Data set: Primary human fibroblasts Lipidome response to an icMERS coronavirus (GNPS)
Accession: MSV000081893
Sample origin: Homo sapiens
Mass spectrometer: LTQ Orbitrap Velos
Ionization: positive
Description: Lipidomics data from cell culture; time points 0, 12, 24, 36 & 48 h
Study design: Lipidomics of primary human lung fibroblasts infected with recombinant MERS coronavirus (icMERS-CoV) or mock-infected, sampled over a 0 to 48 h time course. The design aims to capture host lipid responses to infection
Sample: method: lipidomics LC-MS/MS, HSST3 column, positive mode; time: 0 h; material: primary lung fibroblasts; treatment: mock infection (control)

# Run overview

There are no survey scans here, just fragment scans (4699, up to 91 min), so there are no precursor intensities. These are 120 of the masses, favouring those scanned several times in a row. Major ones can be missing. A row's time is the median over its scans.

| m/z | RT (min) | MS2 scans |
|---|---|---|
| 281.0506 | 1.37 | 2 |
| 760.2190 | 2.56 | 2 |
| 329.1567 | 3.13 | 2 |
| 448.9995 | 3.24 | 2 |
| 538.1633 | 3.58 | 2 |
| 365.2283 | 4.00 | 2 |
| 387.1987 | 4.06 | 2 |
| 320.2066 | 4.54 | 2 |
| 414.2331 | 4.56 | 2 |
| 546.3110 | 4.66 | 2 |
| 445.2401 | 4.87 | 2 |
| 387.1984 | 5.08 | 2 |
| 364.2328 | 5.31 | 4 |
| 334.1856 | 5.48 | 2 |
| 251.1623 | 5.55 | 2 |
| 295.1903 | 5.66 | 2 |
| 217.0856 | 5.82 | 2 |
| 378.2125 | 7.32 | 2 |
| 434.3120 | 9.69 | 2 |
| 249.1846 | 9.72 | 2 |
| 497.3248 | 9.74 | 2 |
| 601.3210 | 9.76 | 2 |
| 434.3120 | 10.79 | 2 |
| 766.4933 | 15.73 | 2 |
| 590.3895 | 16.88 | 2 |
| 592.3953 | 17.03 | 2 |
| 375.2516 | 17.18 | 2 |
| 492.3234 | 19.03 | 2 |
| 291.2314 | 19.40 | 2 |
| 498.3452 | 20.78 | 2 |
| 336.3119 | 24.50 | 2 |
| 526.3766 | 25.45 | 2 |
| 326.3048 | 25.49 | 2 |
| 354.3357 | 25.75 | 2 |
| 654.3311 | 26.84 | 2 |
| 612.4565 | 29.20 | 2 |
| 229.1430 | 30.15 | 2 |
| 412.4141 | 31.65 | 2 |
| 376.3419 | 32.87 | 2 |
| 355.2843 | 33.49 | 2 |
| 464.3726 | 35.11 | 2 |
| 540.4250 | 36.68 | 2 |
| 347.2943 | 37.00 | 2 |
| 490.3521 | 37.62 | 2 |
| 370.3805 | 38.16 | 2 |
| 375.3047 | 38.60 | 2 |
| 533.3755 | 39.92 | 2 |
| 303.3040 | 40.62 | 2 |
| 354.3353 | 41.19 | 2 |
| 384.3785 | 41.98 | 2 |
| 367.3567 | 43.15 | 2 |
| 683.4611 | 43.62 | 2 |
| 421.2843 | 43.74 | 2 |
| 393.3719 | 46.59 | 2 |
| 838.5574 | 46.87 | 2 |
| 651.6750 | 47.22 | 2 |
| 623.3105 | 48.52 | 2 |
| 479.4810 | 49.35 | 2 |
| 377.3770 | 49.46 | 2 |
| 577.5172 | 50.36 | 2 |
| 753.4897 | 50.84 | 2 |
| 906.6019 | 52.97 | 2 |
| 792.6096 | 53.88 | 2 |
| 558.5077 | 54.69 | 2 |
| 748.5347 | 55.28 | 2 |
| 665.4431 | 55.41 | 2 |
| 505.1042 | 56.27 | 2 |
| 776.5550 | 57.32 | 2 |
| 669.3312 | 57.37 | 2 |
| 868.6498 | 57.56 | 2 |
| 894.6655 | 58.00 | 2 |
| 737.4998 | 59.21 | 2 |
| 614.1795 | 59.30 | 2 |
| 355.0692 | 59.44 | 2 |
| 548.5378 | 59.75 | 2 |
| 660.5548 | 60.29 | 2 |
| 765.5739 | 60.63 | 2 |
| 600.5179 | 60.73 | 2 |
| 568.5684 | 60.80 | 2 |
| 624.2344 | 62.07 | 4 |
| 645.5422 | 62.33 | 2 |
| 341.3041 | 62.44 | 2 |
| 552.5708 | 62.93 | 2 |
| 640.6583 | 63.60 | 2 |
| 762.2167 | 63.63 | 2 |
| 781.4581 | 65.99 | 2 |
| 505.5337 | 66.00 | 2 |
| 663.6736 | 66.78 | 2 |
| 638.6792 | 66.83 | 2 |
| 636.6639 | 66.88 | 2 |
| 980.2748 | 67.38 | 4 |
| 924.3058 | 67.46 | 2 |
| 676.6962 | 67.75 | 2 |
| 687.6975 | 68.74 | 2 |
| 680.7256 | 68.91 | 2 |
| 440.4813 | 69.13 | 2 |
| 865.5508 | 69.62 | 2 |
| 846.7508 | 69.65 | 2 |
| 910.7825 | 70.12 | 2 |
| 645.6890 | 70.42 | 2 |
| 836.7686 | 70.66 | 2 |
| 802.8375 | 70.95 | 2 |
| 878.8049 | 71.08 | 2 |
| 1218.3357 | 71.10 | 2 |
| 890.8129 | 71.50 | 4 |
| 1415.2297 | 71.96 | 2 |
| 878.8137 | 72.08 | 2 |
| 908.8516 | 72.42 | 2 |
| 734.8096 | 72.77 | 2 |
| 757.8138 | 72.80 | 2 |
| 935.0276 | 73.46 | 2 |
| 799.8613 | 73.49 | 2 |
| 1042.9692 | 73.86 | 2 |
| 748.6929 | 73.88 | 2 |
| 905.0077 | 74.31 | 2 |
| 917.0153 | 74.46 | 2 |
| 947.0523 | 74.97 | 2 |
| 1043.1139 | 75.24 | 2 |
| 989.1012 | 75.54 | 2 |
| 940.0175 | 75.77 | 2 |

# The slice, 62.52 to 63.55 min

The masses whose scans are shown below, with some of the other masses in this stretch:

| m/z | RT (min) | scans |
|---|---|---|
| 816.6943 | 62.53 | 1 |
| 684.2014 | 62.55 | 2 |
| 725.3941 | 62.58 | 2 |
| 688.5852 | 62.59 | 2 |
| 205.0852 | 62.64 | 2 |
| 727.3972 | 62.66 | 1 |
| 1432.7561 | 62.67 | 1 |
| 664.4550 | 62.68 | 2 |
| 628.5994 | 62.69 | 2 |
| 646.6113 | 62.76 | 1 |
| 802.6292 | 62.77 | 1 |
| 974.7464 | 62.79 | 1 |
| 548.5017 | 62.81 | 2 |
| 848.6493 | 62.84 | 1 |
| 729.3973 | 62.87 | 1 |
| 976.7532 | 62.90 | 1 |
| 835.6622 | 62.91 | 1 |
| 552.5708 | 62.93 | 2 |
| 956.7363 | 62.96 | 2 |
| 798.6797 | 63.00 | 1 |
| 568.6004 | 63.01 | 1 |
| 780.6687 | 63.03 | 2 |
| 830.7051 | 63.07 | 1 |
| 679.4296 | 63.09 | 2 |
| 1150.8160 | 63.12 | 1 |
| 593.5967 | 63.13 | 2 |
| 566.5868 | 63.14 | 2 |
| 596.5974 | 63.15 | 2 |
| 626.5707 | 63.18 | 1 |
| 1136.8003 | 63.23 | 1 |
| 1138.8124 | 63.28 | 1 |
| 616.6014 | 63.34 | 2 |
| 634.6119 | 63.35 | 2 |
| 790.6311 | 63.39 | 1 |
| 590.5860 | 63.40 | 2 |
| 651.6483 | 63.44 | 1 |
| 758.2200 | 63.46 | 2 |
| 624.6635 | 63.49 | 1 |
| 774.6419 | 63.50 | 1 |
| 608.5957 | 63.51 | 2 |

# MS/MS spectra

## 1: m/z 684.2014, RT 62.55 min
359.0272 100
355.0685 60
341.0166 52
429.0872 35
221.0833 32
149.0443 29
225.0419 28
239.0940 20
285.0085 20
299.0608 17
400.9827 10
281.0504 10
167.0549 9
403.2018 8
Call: Likely siloxane background ion. Estimated probability 0.95.

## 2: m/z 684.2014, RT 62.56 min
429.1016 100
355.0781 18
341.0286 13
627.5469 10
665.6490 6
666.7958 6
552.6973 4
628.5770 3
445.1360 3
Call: Likely siloxane background ion. This scan alone may not settle the call. Estimated probability 0.93.

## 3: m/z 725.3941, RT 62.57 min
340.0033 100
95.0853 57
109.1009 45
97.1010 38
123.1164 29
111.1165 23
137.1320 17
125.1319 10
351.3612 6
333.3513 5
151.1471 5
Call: Small ions: 137.1320 C10H17+, 125.1319 C9H17+, 123.1164 C9H15+, 111.1165 C8H15+, 109.1009 C8H13+, 97.1010 C7H13+, 95.0853 C7H11+.

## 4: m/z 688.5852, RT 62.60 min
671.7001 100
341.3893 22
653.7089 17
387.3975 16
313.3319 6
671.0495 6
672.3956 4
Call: The ion is C43H78NO5+. This scan alone may not settle the call. Some main peaks are unassigned, so the spectrum may be mixed.

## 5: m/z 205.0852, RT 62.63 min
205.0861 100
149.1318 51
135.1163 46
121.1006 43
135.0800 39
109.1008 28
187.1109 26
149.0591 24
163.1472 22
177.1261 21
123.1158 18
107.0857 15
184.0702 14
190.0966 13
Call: The ion is C12H13O3+. This scan alone may not settle the call.

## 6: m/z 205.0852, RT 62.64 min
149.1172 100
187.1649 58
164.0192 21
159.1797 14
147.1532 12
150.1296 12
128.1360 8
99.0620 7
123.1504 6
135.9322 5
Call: The ion is C12H13O3+. This scan alone may not settle the call. Some main peaks are unassigned, so the spectrum may be mixed.

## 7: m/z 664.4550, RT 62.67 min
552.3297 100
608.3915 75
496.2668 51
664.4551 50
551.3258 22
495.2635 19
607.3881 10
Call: Best ion formula, uncertain: C42H64O4P+. What was isolated is the M+1 isotope of that ion.

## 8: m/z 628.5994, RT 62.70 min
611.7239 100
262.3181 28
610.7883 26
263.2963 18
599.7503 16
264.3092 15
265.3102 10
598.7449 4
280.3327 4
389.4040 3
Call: Likely inorganic or metal-containing ion. Estimated probability 0.80.

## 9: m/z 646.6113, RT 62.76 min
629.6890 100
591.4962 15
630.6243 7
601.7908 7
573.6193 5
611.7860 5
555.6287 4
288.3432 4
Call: Best ion formula, uncertain: C42H80NO3+. This scan alone may not settle the call. Some main peaks are unassigned, so the spectrum may be mixed.

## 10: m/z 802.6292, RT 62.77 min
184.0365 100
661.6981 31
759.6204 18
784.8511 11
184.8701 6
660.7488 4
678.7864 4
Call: Tentatively the lipid PE 40:1 (C45H88NO8P, [M+H]+). Estimated probability 0.51.
Peak assignments:
  184.0365: C4H11NO5P+
  759.6204: C44H88O7P+ loss of HNCO

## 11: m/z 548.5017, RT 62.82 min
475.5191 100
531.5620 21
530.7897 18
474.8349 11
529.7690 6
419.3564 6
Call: Best ion formula, uncertain: C35H66NO3+. This scan alone may not settle the call. Some main peaks are unassigned, so the spectrum may be mixed.

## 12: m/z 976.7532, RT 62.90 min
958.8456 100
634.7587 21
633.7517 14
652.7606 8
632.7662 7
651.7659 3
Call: Best ion formula, uncertain: C54H104NO13+. What was isolated is the M+2 isotope of that ion.

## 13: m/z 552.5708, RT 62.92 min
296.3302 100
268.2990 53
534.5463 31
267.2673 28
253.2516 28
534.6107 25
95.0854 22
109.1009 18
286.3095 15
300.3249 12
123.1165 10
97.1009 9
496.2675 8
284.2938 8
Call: Ion C36H74NO2+, likely [M+H]+ of C36H73NO2; structure open. Estimated probability 0.74.
Chance of each structure for C36H73NO2 [M+H]+:
  N-(1-hydroxyoctadecan-2-yl)octadecanamide, CCCCCCCCCCCCCCCCCC(=O)NC(CO)CCCCCCCCCCCCCCCC (0.06)
  N-hydroxy-N-octadecyloctadecanamide, CCCCCCCCCCCCCCCCCCN(O)C(=O)CCCCCCCCCCCCCCCCC (0.05)
  something else (0.89)
Peak assignments:
  95.0854: C7H11+
  97.1009: C7H13+
  109.1009: C8H13+
  123.1165: C9H15+
  253.2516: C17H33O+
  267.2673: C18H35O+
  268.2990: C18H38N+
  284.2938: C18H38NO+
  286.3095: C18H40NO+
  296.3302: C20H42N+
  300.3249: C19H42NO+

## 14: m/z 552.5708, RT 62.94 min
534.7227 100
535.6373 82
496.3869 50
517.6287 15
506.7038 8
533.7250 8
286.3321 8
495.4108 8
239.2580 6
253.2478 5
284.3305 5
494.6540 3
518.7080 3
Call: Best ion formula, uncertain: C36H74NO2+.

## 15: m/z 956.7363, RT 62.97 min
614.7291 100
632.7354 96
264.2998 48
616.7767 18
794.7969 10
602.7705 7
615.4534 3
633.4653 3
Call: The ion is C54H102NO12+. This scan alone may not settle the call.

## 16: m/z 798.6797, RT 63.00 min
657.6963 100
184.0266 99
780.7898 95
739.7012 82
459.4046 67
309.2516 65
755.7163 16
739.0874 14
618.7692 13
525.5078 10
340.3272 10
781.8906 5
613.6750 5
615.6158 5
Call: Best ion formula, uncertain: C47H92NO8+. This ion alone may not settle the call. Some main peaks are unassigned, so the spectrum may be mixed.

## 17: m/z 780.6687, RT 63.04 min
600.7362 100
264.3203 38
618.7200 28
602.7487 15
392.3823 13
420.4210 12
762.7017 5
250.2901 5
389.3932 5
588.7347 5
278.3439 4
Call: The ion is C47H90NO7+. This scan alone may not settle the call. Some main peaks are unassigned, so the spectrum may be mixed.

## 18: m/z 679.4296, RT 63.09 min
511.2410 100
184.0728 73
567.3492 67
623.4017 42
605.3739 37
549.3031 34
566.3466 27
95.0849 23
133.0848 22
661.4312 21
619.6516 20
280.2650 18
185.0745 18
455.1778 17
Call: Small ions: 95.0849 C7H11+.

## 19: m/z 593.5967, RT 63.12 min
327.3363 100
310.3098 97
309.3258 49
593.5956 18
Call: [M+H]+ of C38H76N2O2; a weak lead is CCCCCCCCCCCCCCCCCC(=O)NCCNC(=O)CCCCCCCCCCCCCCCCC or something close to it. Estimated probability 0.52. Likely class: Fatty Acyls.
Chance of each structure for C38H76N2O2 [M+H]+:
  CCCCCCCCCCCCCCCCCC(=O)NCCNC(=O)CCCCCCCCCCCCCCCCC (0.44)
  something else (0.56)
Peak assignments:
  309.3258: C20H41N2+
  310.3098: C20H40NO+
  327.3363: C20H43N2O+
  593.5956: C38H77N2O2+ (precursor)

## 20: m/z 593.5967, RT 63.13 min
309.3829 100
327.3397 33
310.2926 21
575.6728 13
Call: Best ion formula, uncertain: C38H77N2O2+. Some main peaks are unassigned, so the spectrum may be mixed.

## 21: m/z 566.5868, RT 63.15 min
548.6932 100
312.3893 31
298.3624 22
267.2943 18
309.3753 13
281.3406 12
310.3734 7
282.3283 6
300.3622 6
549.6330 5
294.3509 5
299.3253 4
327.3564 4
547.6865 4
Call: The ion is C37H76NO2+. This scan alone may not settle the call. Some main peaks are unassigned, so the spectrum may be mixed.

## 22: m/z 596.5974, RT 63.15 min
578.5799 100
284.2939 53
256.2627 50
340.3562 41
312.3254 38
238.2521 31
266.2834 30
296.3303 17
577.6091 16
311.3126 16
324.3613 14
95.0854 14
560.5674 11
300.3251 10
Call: The ion is C38H78NO3+. Estimated probability 1.00. Likely class: Sphingolipids.
Peak assignments:
  95.0854: C7H11+
  238.2521: C16H32N+
  256.2627: C16H34NO+
  266.2834: C18H36N+
  284.2939: C18H38NO+
  296.3303: C20H42N+
  300.3251: C19H42NO+
  312.3254: C20H42NO+
  324.3613: C22H46N+
  340.3562: C22H46NO+

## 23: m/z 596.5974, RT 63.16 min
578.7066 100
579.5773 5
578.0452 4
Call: The ion is C38H78NO3+. This scan alone may not settle the call.

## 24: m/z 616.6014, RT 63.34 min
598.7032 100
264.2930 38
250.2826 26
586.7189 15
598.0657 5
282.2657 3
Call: The ion is C41H78NO2+. This scan alone may not settle the call. Some main peaks are unassigned, so the spectrum may be mixed.

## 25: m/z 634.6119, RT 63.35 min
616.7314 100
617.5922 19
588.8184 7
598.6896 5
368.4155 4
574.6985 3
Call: The ion is C41H80NO3+. This scan alone may not settle the call.

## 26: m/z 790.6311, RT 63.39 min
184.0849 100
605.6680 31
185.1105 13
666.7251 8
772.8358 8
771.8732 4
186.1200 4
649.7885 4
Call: Best ion formula, uncertain: C44H89NO8P+. Estimated probability 0.88. Likely class: Glycerophospholipids.

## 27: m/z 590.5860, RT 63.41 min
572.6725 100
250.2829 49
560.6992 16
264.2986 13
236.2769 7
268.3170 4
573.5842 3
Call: The ion is C39H76NO2+. This scan alone may not settle the call. Some main peaks are unassigned, so the spectrum may be mixed.

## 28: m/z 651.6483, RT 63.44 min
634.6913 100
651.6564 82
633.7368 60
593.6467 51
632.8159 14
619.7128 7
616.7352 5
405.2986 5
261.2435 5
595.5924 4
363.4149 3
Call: Best ion formula, uncertain: C42H84NO3+. What was isolated is the M+1 isotope of that ion.

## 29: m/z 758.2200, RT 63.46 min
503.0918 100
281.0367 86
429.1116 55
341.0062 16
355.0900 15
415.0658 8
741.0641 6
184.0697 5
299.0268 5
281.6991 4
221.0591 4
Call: Likely siloxane background ion. This scan alone may not settle the call. Estimated probability 0.93.

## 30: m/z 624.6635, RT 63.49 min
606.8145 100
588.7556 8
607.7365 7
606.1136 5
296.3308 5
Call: Best ion formula, uncertain: C41H86NO2+.

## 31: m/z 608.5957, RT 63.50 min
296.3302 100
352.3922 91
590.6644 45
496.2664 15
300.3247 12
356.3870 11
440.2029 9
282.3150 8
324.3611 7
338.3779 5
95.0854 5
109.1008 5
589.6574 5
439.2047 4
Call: Ion C39H78NO3+, likely [M+H]+ of C39H77NO3; structure open. Estimated probability 0.71.
Peak assignments:
  95.0854: C7H11+
  109.1008: C8H13+
  282.3150: C19H40N+
  296.3302: C20H42N+
  300.3247: C19H42NO+
  324.3611: C22H46N+
  338.3779: C23H48N+
  352.3922: C24H50N+
  356.3870: C23H50NO+

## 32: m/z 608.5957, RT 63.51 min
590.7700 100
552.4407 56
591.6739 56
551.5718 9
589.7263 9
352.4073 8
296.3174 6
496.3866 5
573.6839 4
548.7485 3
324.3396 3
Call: Best ion formula, uncertain: C39H78NO3+.

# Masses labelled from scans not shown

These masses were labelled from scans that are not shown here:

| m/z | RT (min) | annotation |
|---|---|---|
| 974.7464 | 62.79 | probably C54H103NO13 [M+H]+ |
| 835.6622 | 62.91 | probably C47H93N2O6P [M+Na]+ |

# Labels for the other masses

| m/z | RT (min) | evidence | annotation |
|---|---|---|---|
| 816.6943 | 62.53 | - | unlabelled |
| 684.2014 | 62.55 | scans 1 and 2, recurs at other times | probably a siloxane background ion (perhaps background, or a peak's tail) |
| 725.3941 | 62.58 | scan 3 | unlabelled |
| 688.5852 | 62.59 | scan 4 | probably C43H78NO5+ (the spectrum may be mixed) |
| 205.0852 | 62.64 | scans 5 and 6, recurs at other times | probably C12H13O3+ (perhaps background, or a peak's tail) |
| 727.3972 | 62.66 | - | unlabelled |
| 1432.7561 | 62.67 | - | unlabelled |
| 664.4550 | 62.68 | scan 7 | perhaps an isotope peak of C42H64O4P+ |
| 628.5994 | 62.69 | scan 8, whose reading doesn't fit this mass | unlabelled |
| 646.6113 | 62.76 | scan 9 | tentatively C42H80NO3+ (the spectrum may be mixed) |
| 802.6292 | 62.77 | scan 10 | tentatively PE 40:1, C45H88NO8P [M+H]+ |
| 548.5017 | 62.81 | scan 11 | tentatively C35H66NO3+ (the spectrum may be mixed) |
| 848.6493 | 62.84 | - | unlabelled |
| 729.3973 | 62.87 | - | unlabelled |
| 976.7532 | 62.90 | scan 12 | perhaps an isotope peak of C54H104NO13+ |
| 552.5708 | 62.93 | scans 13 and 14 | probably C36H73NO2 [M+H]+ |
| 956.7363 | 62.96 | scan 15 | probably C54H102NO12+ |
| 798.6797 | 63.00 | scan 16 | tentatively C47H92NO8+ (the spectrum may be mixed) |
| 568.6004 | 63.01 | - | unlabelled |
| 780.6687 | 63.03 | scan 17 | probably C47H90NO7+ (the spectrum may be mixed) |
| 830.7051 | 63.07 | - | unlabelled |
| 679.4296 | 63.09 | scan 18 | unlabelled |
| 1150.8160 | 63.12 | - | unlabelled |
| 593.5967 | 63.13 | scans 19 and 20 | tentatively CCCCCCCCCCCCCCCCCC(=O)NCCNC(=O)CCCCCCCCCCCCCCCCC or an isomer, C38H76N2O2 [M+H]+, usually a lab contaminant |
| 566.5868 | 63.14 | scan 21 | probably C37H76NO2+ (the spectrum may be mixed) |
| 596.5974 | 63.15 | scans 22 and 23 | C38H78NO3+ |
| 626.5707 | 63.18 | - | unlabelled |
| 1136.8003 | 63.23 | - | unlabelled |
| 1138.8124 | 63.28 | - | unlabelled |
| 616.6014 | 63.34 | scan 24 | probably C41H78NO2+ (the spectrum may be mixed) |
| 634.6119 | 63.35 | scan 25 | probably C41H80NO3+ |
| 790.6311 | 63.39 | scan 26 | tentatively C44H89NO8P+ |
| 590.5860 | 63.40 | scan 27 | probably C39H76NO2+ (the spectrum may be mixed) |
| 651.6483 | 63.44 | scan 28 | perhaps an isotope peak of C42H84NO3+ |
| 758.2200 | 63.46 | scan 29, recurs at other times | probably a siloxane background ion (perhaps background, or a peak's tail) |
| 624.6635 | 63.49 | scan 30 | tentatively C41H86NO2+ |
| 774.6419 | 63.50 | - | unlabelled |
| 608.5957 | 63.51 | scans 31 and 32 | probably C39H77NO3 [M+H]+ |